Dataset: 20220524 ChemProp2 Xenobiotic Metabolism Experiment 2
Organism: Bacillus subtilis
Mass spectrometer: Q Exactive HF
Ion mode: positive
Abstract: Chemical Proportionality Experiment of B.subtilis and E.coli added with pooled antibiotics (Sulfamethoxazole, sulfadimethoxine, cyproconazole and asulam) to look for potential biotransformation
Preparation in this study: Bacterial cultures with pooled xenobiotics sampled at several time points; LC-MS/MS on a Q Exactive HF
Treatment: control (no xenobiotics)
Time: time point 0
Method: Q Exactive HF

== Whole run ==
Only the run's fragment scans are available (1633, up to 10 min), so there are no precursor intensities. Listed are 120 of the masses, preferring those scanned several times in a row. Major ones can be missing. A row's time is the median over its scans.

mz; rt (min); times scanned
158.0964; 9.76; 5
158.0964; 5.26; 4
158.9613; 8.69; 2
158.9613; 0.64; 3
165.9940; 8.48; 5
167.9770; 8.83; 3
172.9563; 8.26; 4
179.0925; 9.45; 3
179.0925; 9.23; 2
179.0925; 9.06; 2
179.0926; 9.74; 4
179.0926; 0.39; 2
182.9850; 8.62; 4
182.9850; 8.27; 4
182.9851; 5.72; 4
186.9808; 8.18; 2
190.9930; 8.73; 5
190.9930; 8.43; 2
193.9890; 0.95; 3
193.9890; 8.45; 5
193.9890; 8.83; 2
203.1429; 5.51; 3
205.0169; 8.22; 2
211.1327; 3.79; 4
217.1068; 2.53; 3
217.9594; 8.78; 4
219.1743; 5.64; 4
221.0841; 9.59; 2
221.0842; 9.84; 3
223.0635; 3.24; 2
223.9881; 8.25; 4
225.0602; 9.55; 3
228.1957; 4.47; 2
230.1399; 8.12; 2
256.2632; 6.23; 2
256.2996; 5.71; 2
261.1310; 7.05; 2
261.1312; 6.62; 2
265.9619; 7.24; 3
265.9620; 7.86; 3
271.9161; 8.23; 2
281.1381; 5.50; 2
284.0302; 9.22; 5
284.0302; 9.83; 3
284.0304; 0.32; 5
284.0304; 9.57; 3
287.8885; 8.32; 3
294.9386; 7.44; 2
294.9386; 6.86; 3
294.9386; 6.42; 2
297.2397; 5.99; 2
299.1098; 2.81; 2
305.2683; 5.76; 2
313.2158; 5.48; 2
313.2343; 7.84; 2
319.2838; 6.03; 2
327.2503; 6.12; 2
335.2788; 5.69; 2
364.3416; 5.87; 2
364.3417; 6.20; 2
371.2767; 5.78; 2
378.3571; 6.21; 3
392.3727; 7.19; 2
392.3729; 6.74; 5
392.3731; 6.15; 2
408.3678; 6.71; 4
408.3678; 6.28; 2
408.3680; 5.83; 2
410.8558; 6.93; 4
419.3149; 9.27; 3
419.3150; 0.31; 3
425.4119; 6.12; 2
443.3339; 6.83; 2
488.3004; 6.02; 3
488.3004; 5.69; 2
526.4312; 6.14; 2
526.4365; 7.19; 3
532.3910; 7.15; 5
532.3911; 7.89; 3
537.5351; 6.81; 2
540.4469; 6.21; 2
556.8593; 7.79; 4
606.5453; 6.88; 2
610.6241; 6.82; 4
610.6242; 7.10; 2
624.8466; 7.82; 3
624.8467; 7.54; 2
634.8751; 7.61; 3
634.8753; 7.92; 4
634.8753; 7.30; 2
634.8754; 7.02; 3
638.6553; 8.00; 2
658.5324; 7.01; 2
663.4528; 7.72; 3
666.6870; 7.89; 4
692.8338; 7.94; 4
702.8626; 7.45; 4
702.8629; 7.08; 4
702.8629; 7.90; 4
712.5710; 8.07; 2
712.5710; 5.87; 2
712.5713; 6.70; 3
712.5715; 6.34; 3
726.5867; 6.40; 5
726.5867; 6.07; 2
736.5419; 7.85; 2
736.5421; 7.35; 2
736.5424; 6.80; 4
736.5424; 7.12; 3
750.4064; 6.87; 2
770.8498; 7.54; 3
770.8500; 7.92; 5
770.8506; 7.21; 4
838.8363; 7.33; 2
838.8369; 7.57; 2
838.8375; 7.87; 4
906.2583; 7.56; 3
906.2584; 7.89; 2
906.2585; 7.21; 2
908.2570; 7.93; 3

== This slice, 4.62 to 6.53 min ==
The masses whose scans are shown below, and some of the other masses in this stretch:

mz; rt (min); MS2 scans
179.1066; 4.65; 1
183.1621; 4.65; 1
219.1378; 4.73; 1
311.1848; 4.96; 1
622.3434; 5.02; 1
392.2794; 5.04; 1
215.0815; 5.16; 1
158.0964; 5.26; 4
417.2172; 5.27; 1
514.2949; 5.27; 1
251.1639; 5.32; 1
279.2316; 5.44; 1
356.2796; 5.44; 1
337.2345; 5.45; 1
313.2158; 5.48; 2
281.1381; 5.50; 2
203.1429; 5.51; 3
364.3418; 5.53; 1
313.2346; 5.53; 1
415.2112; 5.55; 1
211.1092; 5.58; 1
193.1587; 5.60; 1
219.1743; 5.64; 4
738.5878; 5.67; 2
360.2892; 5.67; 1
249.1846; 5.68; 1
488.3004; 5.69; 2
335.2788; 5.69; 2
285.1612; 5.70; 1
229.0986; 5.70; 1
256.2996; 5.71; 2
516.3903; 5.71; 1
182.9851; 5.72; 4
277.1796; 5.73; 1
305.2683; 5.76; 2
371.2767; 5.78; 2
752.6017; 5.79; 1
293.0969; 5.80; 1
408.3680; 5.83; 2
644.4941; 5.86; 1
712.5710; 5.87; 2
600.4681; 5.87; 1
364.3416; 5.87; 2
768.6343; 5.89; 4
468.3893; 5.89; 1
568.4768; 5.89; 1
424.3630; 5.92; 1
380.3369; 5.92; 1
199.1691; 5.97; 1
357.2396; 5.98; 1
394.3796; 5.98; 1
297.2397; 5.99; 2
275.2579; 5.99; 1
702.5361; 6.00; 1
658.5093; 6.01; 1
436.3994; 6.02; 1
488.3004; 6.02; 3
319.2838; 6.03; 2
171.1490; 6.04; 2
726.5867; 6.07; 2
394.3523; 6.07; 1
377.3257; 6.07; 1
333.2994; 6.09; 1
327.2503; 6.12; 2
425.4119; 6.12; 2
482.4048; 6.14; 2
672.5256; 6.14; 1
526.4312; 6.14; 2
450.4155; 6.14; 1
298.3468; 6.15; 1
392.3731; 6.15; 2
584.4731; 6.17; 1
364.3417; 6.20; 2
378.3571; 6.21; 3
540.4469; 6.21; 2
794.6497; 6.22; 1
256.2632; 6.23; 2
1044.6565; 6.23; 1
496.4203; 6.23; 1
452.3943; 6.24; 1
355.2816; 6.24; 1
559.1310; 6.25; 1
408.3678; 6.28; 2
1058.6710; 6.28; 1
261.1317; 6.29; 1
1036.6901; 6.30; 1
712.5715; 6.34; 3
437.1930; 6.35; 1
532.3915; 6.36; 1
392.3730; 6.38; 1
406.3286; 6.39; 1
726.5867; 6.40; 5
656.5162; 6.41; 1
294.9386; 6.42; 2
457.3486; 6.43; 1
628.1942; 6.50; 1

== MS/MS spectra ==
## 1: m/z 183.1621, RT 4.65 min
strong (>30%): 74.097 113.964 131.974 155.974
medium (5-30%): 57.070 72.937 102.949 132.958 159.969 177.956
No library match. No formula scored well. Small ions: 74.097 C4H12N+.

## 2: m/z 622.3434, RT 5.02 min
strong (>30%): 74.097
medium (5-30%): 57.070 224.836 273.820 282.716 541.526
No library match. Ranked ion formulas (unconfirmed): C29H52NO13+, score 0.11. Small ions: 74.097 C4H12N+.

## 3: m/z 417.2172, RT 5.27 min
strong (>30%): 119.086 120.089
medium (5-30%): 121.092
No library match. Ranked ion formulas (unconfirmed): C26H29N2O3+, score 0.72. The first would be C26H28N2O3 as [M+H]+. Small ions: 119.086 C9H11+.

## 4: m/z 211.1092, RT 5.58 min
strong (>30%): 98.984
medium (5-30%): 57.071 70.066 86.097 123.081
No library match. No formula scored well. Small ions: 123.081 C8H11O+, 86.097 C5H12N+, 70.066 C4H8N+.

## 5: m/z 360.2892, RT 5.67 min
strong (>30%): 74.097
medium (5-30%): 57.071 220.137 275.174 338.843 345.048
Tentative composition C23H38NO2+. (p = 0.65).
Assigned peaks: m/z 57.071 C4H9+ | m/z 74.097 C4H12N+

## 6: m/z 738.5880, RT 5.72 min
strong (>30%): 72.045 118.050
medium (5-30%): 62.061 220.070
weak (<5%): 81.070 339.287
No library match. No formula scored well. Small ions: 118.050 C4H8NO3+, 72.045 C3H6NO+.

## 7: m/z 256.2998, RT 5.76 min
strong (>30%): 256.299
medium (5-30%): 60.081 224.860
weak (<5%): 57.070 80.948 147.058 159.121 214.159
Ion formula C17H38N+; adduct and structure open.

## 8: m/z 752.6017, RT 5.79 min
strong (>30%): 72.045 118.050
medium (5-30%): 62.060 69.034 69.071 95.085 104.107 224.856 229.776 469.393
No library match. Ranked ion formulas (unconfirmed): C44H82NO8+, score 0.51. The first would be C44H81NO8 as [M+H]+. Under C44H82NO8+: fragments: 118.050 C4H8NO3+, 104.107 C5H14NO+, 95.085 C7H11+, 72.045 C3H6NO+, 69.071 C5H9+, 69.034 C4H5O+, 62.060 C2H8NO+.

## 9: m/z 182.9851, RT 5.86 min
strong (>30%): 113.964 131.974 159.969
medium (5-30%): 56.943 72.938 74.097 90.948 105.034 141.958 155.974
Reads as inorganic or metal-containing ion. (p = 0.80)

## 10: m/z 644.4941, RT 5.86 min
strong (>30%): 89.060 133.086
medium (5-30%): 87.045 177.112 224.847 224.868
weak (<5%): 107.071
C32H70NO11+; most likely C32H66O11 as [M+NH4]+. No structure assigned. (p = 0.87). Likely class: Organooxygen compounds.
Assigned peaks: m/z 87.045 C4H7O2+ | m/z 89.060 C4H9O2+ | m/z 107.071 C4H11O3+ | m/z 133.086 C6H13O3+ | m/z 177.112 C8H17O4+
Chance of each structure for C32H66O11 [M+NH4]+: 37% CCCCCCCCCCCCOCCOCCOCCOCCOCCOCCOCCOCCOCCOCCO | 6% CC(C)CC(C)CC(CC(C)C)OCCOCCOCCOCCOCCOCCOCCOCCOCCOCCO | 4% CCCCCCCCCCC(C)OCCOCCOCCOCCOCCOCCOCCOCCOCCOCCO (in silico) | 53% other

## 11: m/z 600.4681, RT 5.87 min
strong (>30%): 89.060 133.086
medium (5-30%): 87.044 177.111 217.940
[M+NH4]+ of C30H62O10; probably Polidocanol, CCCCCCCCCCCCOCCOCCOCCOCCOCCOCCOCCOCCOCCO or a near isomer. (p = 0.84).
Assigned peaks: m/z 87.044 C4H7O2+ | m/z 89.060 C4H9O2+ | m/z 133.086 C6H13O3+ | m/z 177.111 C8H17O4+

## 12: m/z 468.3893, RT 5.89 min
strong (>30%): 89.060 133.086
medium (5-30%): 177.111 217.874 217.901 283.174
C24H54NO7+; most likely C24H50O7 as [M+NH4]+. No structure assigned. (p = 0.87). Likely class: Organooxygen compounds.
Assigned peaks: m/z 283.174 C12H27O7+
Chance of each structure for C24H50O7 [M+NH4]+: 15% Hexaethylene glycol monododecyl ether, CCCCCCCCCCCCOCCOCCOCCOCCOCCOCCO | 5% CCCCCCCCCCC(C)OCCOCCOCCOCCOCCOCCO (in silico) | 4% CCCCCCCC(CCCC)OCCOCCOCCOCCOCCOCCO | 76% other

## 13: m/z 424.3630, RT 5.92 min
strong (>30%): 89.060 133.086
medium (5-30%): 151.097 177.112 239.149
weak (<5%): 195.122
[M+NH4]+ of C22H46O6; probably Laureth-5, CCCCCCCCCCCCOCCOCCOCCOCCOCCO or a near isomer. (p = 0.77).
Assigned peaks: m/z 151.097 C6H15O4+ | m/z 195.122 C8H19O5+ | m/z 239.149 C10H23O6+
Chance of each structure for C22H46O6 [M+NH4]+: 49% Laureth-5, CCCCCCCCCCCCOCCOCCOCCOCCOCCO | 17% CCCCCCCCCCC(C)OCCOCCOCCOCCOCCO | 9% CCCCCCCCCC(CC)OCCOCCOCCOCCOCCO | 4% CCCCCCCC(CCCC)OCCOCCOCCOCCOCCO | 21% other

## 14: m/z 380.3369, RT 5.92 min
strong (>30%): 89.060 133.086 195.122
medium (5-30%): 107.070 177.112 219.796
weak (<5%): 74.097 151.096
[M+NH4]+ of C20H42O5; a weak lead is 3,6,9,12-Tetraoxatetracosan-1-ol, CCCCCCCCCCCCOCCOCCOCCOCCO or something close to it. (p = 0.68). Likely class: Organooxygen compounds.
Assigned peaks: m/z 107.070 C4H11O3+ | m/z 151.096 C6H15O4+ | m/z 195.122 C8H19O5+

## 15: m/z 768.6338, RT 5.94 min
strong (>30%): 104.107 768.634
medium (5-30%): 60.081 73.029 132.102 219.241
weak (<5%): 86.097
Tentative composition C45H86NO8+.
Assigned peaks: m/z 60.081 C3H10N+ | m/z 73.029 C3H5O2+ | m/z 86.097 C5H12N+ | m/z 104.107 C5H14NO+ | m/z 132.102 C6H14NO2+ | m/z 768.634 C45H86NO8+ precursor

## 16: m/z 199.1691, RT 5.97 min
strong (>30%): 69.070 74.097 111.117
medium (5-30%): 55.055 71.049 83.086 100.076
C12H23O2+; most likely C12H22O2 as [M+H]+. No structure assigned. (p = 0.88).
Assigned peaks: m/z 55.055 C4H7+ | m/z 69.070 C5H9+ | m/z 71.049 C4H7O+ | m/z 83.086 C6H11+ | m/z 111.117 C8H15+

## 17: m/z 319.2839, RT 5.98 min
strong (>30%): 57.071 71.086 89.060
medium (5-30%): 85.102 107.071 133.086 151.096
[M+H]+ of Triethylene Glycol Monododecyl Ether (C18H38O4); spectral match. CCCCCCCCCCCCOCCOCCOCCO Branching and double-bond position are not determined by this spectrum.
Assigned peaks: m/z 57.071 C4H9+ | m/z 71.086 C5H11+ | m/z 85.102 C6H13+ | m/z 107.071 C4H11O3+ | m/z 151.096 C6H15O4+

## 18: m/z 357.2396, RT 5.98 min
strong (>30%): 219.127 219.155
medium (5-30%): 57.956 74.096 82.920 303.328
Appears at about the same time as scan 17, and together they fit one molecule, C18H38O4, as [M+H]+ there and [M+K]+ here. That would make the ion C18H38KO4+.

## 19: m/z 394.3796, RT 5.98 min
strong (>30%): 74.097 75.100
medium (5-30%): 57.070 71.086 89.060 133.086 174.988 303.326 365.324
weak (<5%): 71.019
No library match. No formula scored well. Small ions: 133.086 C6H13O3+, 89.060 C4H9O2+, 74.097 C4H12N+, 71.086 C5H11+.

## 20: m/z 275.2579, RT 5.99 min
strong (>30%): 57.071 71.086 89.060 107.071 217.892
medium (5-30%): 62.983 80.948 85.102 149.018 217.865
[M+H]+ of C16H34O3; probably 2-(2-dodecoxyethoxy)ethanol, CCCCCCCCCCCCOCCOCCO or a near isomer. (p = 0.75).
Assigned peaks: m/z 57.071 C4H9+ | m/z 71.086 C5H11+ | m/z 85.102 C6H13+ | m/z 107.071 C4H11O3+

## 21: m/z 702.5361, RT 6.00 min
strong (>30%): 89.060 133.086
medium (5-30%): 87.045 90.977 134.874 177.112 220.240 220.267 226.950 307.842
[M+NH4]+ of C35H72O12; a weak lead is CCCCCCCCCCCCCOCCOCCOCCOCCOCCOCCOCCOCCOCCOCCOCCO or something close to it. (p = 0.57). Likely class: Organooxygen compounds.
Assigned peaks: m/z 87.045 C4H7O2+ | m/z 89.060 C4H9O2+ | m/z 133.086 C6H13O3+ | m/z 177.112 C8H17O4+

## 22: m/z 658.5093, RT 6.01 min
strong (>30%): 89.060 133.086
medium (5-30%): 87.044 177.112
C33H72NO11+; most likely C33H68O11 as [M+NH4]+. No structure assigned. (p = 0.77).
Assigned peaks: m/z 87.044 C4H7O2+ | m/z 89.060 C4H9O2+ | m/z 133.086 C6H13O3+ | m/z 177.112 C8H17O4+
Chance of each structure for C33H68O11 [M+NH4]+: 23% C13-Alcohol-10-ethoxylate, CCCCCCCCCCCCCOCCOCCOCCOCCOCCOCCOCCOCCOCCOCCO | 20% CCCCCCCCCCCC(C)OCCOCCOCCOCCOCCOCCOCCOCCOCCOCCO | 5% CC(C)CCCCCCCCCCOCCOCCOCCOCCOCCOCCOCCOCCOCCOCCO | 52% other

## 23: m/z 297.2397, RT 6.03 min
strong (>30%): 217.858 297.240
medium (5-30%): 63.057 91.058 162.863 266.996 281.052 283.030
Comes out with scan 20, and the two masses fit one molecule, C16H34O3, as [M+H]+ there and [M+Na]+ here. So this ion is probably C16H34NaO3+.

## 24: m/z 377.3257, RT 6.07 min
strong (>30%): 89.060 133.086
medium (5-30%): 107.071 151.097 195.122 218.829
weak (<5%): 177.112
[M+H]+ of C21H44O5; a weak lead is 2-[2-[2-(2-tridecoxyethoxy)ethoxy]ethoxy]ethanol, CCCCCCCCCCCCCOCCOCCOCCOCCO or something close to it. (p = 0.56). Likely class: Organooxygen compounds.
Assigned peaks: m/z 107.071 C4H11O3+ | m/z 151.097 C6H15O4+ | m/z 195.122 C8H19O5+

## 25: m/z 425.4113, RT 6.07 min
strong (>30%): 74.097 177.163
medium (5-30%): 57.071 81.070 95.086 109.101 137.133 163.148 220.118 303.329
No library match. No formula scored well. Small ions: 163.148 C12H19+, 137.133 C10H17+, 109.101 C8H13+, 95.086 C7H11+, 81.070 C6H9+, 74.097 C4H12N+.

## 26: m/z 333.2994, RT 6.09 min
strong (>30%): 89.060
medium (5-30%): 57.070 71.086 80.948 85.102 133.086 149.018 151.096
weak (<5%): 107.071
[M+H]+ of C19H40O4; a weak lead is 2-[2-(2-tridecoxyethoxy)ethoxy]ethanol, CCCCCCCCCCCCCOCCOCCOCCO or something close to it. (p = 0.64). Likely class: Organooxygen compounds.
Assigned peaks: m/z 57.070 C4H9+ | m/z 71.086 C5H11+ | m/z 85.102 C6H13+ | m/z 107.071 C4H11O3+ | m/z 151.096 C6H15O4+

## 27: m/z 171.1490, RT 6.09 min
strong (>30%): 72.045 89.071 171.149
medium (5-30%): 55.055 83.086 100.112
C9H19N2O+; most likely C9H18N2O as [M+H]+. No structure assigned. (p = 0.90).
Assigned peaks: m/z 55.055 C4H7+ | m/z 72.045 C3H6NO+ | m/z 83.086 C6H11+ | m/z 89.071 C3H9N2O+ | m/z 100.112 C6H14N+ | m/z 171.149 C9H19N2O+ precursor
Chance of each structure for C9H18N2O [M+H]+: 28% 3-Cyclohexyl-1,1-dimethylurea, CN(C)C(=O)NC1CCCCC1 | 72% other

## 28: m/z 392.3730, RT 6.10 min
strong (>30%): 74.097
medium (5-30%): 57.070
Tentative composition C22H50NO4+. This scan alone may not settle the call. (p = 0.87).
Assigned peaks: m/z 57.070 C4H9+

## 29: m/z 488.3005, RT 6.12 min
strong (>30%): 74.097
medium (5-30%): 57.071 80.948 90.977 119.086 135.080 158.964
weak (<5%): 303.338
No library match. Ranked ion formulas (unconfirmed): C28H42NO6+, score 0.58. Under C28H42NO6+: fragments: 135.080 C9H11O+, 119.086 C9H11+, 74.097 C4H12N+, 57.071 C4H9+.

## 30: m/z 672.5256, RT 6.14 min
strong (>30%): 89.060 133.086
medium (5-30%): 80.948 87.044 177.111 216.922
C34H74NO11+; most likely C34H70O11 as [M+NH4]+. No structure assigned. (p = 0.89). Likely class: Organooxygen compounds.
Assigned peaks: m/z 87.044 C4H7O2+ | m/z 89.060 C4H9O2+ | m/z 133.086 C6H13O3+ | m/z 177.111 C8H17O4+
Chance of each structure for C34H70O11 [M+NH4]+: 28% CCCCCCCCCCCCCCOCCOCCOCCOCCOCCOCCOCCOCCOCCOCCO | 5% CCCCCCCCCCCCC(C)OCCOCCOCCOCCOCCOCCOCCOCCOCCOCCO (in silico) | 67% other

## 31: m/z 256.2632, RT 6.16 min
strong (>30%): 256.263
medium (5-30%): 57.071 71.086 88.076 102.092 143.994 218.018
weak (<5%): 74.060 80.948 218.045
[M+H]+ of C16H33NO; probably Palmitamide, CCCCCCCCCCCCCCCC(N)=O or a near isomer. (p = 0.83). Likely class: Fatty Acyls.
Assigned peaks: m/z 57.071 C4H9+ | m/z 71.086 C5H11+ | m/z 74.060 C3H8NO+ | m/z 88.076 C4H10NO+ | m/z 102.092 C5H12NO+ | m/z 256.263 C16H34NO+ precursor

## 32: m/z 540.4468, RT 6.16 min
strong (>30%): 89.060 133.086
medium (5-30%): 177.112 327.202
[M+NH4]+ of C28H58O8; a weak lead is CCCCCCCCCCCCCCOCCOCCOCCOCCOCCOCCOCCO or something close to it. (p = 0.60). Likely class: Organooxygen compounds.
Assigned peaks: m/z 327.202 C14H31O8+

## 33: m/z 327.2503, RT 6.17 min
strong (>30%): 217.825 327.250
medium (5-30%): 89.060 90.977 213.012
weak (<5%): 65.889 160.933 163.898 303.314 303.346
Ion formula C17H36NaO4+; adduct and structure open. This ion alone may not settle the call.

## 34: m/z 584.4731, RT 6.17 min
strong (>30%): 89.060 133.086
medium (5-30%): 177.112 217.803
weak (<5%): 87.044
[M+NH4]+ of C30H62O9; a weak lead is CCCCCCCCCCCCCCOCCOCCOCCOCCOCCOCCOCCOCCO or something close to it. (p = 0.59). Likely class: Organooxygen compounds.
Assigned peaks: m/z 87.044 C4H7O2+ | m/z 89.060 C4H9O2+ | m/z 133.086 C6H13O3+ | m/z 177.112 C8H17O4+

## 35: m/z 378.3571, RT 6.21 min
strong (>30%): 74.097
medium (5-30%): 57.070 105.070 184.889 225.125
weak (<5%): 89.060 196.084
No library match. No formula scored well. Small ions: 105.070 C8H9+, 74.097 C4H12N+.

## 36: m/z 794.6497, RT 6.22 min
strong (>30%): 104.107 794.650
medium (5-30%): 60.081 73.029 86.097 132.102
Tentative composition C47H88NO8+. (p = 0.67).
Assigned peaks: m/z 60.081 C3H10N+ | m/z 73.029 C3H5O2+ | m/z 86.097 C5H12N+ | m/z 104.107 C5H14NO+ | m/z 132.102 C6H14NO2+ | m/z 794.650 C47H88NO8+ precursor

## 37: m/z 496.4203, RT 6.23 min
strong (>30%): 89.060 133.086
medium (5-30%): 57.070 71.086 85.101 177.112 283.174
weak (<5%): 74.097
[M+NH4]+ of C26H54O7; a weak lead is 3,6,9,12,15,18-Hexaoxadotriacontan-1-ol, CCCCCCCCCCCCCCOCCOCCOCCOCCOCCOCCO or something close to it. (p = 0.58). Likely class: Organooxygen compounds.
Assigned peaks: m/z 57.070 C4H9+ | m/z 71.086 C5H11+ | m/z 85.101 C6H13+ | m/z 283.174 C12H27O7+

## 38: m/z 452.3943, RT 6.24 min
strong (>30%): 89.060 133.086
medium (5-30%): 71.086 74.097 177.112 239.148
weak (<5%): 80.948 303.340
[M+NH4]+ of C24H50O6; probably CCCCCCCCCCCCCCOCCOCCOCCOCCOCCO or a near isomer. (p = 0.73). Likely class: Organooxygen compounds.
Assigned peaks: m/z 71.086 C5H11+

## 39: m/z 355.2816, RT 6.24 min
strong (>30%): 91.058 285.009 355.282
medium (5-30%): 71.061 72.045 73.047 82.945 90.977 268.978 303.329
Tentative composition C19H40NaO4+. This ion alone may not settle the call. Some main peaks are unassigned, so the spectrum may be mixed.

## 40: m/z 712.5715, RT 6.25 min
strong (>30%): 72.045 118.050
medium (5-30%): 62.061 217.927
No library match. Ranked ion formulas (unconfirmed): C41H78NO8+, score 0.86. The first would be C41H77NO8 as [M+H]+. Under C41H78NO8+: fragments: 118.050 C4H8NO3+, 72.045 C3H6NO+, 62.061 C2H8NO+.

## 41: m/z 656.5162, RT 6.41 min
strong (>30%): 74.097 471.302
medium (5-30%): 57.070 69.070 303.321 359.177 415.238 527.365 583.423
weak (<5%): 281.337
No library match. No formula scored well. Small ions: 74.097 C4H12N+, 69.070 C5H9+.

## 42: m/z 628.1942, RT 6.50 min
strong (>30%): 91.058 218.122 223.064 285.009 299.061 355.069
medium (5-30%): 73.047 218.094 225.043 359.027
Reads as siloxane background ion. (p = 0.95)

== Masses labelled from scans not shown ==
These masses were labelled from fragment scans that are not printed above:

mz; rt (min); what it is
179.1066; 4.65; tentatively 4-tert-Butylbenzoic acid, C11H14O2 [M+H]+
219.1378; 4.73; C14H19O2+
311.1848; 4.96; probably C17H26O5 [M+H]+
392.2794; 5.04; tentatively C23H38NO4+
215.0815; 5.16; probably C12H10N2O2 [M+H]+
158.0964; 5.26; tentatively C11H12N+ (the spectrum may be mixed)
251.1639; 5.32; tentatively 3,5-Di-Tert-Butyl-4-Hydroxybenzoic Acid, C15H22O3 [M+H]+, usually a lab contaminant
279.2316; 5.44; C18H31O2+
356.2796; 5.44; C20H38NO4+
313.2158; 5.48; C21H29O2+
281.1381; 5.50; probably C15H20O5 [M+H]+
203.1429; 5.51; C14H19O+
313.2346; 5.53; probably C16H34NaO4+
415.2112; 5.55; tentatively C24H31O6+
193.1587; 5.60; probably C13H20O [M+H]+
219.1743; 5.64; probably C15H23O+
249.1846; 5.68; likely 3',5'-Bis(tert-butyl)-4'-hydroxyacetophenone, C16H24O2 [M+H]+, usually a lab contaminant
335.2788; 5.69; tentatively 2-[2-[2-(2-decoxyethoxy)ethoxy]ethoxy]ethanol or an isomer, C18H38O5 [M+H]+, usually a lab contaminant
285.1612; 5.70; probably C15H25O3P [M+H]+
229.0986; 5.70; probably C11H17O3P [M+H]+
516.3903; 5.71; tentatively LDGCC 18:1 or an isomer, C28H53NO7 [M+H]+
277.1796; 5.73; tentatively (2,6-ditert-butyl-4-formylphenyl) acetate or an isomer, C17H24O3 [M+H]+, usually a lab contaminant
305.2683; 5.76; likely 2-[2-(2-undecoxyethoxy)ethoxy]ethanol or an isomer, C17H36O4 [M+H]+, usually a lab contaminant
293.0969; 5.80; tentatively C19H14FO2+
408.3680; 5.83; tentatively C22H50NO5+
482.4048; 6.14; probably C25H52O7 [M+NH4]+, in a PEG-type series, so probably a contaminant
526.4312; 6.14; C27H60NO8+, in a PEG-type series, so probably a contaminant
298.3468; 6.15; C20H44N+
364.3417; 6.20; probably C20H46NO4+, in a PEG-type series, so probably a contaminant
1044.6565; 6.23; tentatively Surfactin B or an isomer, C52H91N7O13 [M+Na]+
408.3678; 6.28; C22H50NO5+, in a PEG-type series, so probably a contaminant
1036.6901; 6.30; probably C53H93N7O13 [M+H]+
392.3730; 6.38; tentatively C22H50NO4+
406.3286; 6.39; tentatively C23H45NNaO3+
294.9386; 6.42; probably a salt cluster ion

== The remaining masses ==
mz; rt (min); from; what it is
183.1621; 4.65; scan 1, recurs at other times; unknown (perhaps background, or a peak's tail)
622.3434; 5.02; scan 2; unknown
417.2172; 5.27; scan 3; unknown
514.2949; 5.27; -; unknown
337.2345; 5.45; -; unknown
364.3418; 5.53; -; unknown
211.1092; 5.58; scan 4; unknown
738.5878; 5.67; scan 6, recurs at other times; unknown (perhaps background, or a peak's tail)
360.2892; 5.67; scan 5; tentatively C23H38NO2+
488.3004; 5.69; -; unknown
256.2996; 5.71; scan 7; probably C17H38N+
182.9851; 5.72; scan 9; probably an inorganic or metal-containing ion
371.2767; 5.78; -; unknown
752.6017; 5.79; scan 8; unknown
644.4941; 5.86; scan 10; probably C32H66O11 [M+NH4]+
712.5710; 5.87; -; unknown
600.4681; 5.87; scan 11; likely Polidocanol or an isomer, C30H62O10 [M+NH4]+, usually a lab contaminant
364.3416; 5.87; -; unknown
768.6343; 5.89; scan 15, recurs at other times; tentatively C45H86NO8+ (perhaps background, or a peak's tail)
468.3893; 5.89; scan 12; probably C24H50O7 [M+NH4]+
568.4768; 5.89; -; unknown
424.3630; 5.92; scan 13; likely Laureth-5 or an isomer, C22H46O6 [M+NH4]+, usually a lab contaminant
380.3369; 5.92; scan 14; tentatively 3,6,9,12-Tetraoxatetracosan-1-ol or an isomer, C20H42O5 [M+NH4]+, usually a lab contaminant
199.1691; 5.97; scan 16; probably C12H22O2 [M+H]+
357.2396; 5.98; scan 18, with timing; probably [M+K]+ of the molecule that gives 319.2838 (putatively Triethylene Glycol Monododecyl Ether or an isomer), usually a lab contaminant
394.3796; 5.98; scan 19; unknown
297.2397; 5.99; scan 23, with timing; probably [M+Na]+ of the molecule that gives 275.2579 (likely 2-(2-dodecoxyethoxy)ethanol or an isomer), usually a lab contaminant
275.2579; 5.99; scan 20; likely 2-(2-dodecoxyethoxy)ethanol or an isomer, C16H34O3 [M+H]+, usually a lab contaminant
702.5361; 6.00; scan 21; tentatively CCCCCCCCCCCCCOCCOCCOCCOCCOCCOCCOCCOCCOCCOCCOCCO or an isomer, C35H72O12 [M+NH4]+, usually a lab contaminant
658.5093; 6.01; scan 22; probably C33H68O11 [M+NH4]+
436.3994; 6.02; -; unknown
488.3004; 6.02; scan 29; unknown
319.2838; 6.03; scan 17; putatively Triethylene Glycol Monododecyl Ether or an isomer, C18H38O4 [M+H]+, usually a lab contaminant
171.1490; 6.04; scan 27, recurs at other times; probably C9H18N2O [M+H]+ (perhaps background, or a peak's tail)
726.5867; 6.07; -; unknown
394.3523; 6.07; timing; probably [M+NH4]+ of the molecule that gives 377.3257 (C21H44O5), usually a lab contaminant
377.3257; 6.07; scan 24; tentatively 2-[2-[2-(2-tridecoxyethoxy)ethoxy]ethoxy]ethanol or an isomer, C21H44O5 [M+H]+, usually a lab contaminant
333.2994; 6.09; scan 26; tentatively 2-[2-(2-tridecoxyethoxy)ethoxy]ethanol or an isomer, C19H40O4 [M+H]+, usually a lab contaminant
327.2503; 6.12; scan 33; probably C17H36NaO4+
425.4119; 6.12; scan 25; unknown
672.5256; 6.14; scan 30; probably C34H70O11 [M+NH4]+
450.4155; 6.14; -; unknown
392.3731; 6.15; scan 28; tentatively C22H50NO4+
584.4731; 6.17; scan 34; tentatively CCCCCCCCCCCCCCOCCOCCOCCOCCOCCOCCOCCOCCO or an isomer, C30H62O9 [M+NH4]+, usually a lab contaminant
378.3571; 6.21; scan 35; unknown
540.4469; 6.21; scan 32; tentatively CCCCCCCCCCCCCCOCCOCCOCCOCCOCCOCCOCCO or an isomer, C28H58O8 [M+NH4]+, usually a lab contaminant
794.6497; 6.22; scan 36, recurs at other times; tentatively C47H88NO8+ (perhaps background, or a peak's tail)
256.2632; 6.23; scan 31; likely Palmitamide or an isomer, C16H33NO [M+H]+, usually a lab contaminant
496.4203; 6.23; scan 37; tentatively 3,6,9,12,15,18-Hexaoxadotriacontan-1-ol or an isomer, C26H54O7 [M+NH4]+, usually a lab contaminant
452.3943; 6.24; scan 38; likely CCCCCCCCCCCCCCOCCOCCOCCOCCOCCO or an isomer, C24H50O6 [M+NH4]+, usually a lab contaminant
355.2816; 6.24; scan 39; tentatively C19H40NaO4+ (the spectrum may be mixed)
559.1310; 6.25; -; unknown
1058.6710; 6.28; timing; probably [M+Na]+ of the molecule that gives 1036.6901 (C53H93N7O13)
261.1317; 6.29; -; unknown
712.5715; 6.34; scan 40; unknown
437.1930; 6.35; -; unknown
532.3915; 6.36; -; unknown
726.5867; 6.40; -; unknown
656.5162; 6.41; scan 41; unknown
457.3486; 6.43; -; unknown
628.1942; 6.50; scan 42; probably a siloxane background ion

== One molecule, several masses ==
- At 5.99 min, 2 masses probably come from one molecule, likely 2-(2-dodecoxyethoxy)ethanol or an isomer (C16H34O3), usually a lab contaminant: 275.2579 [M+H]+ and 297.2397 [M+Na]+.
- At 6.03 min, 2 masses probably come from one molecule, putatively Triethylene Glycol Monododecyl Ether or an isomer (C18H38O4), usually a lab contaminant: 319.2838 [M+H]+ and 357.2396 [M+K]+.
- At 6.07 min, 2 masses probably come from one molecule, tentatively 2-[2-[2-(2-tridecoxyethoxy)ethoxy]ethoxy]ethanol or an isomer (C21H44O5), usually a lab contaminant: 377.3257 [M+H]+ and 394.3523 [M+NH4]+.
- At 6.30 min, 2 masses probably come from one molecule, C53H93N7O13: 1036.6901 [M+H]+ and 1058.6710 [M+Na]+.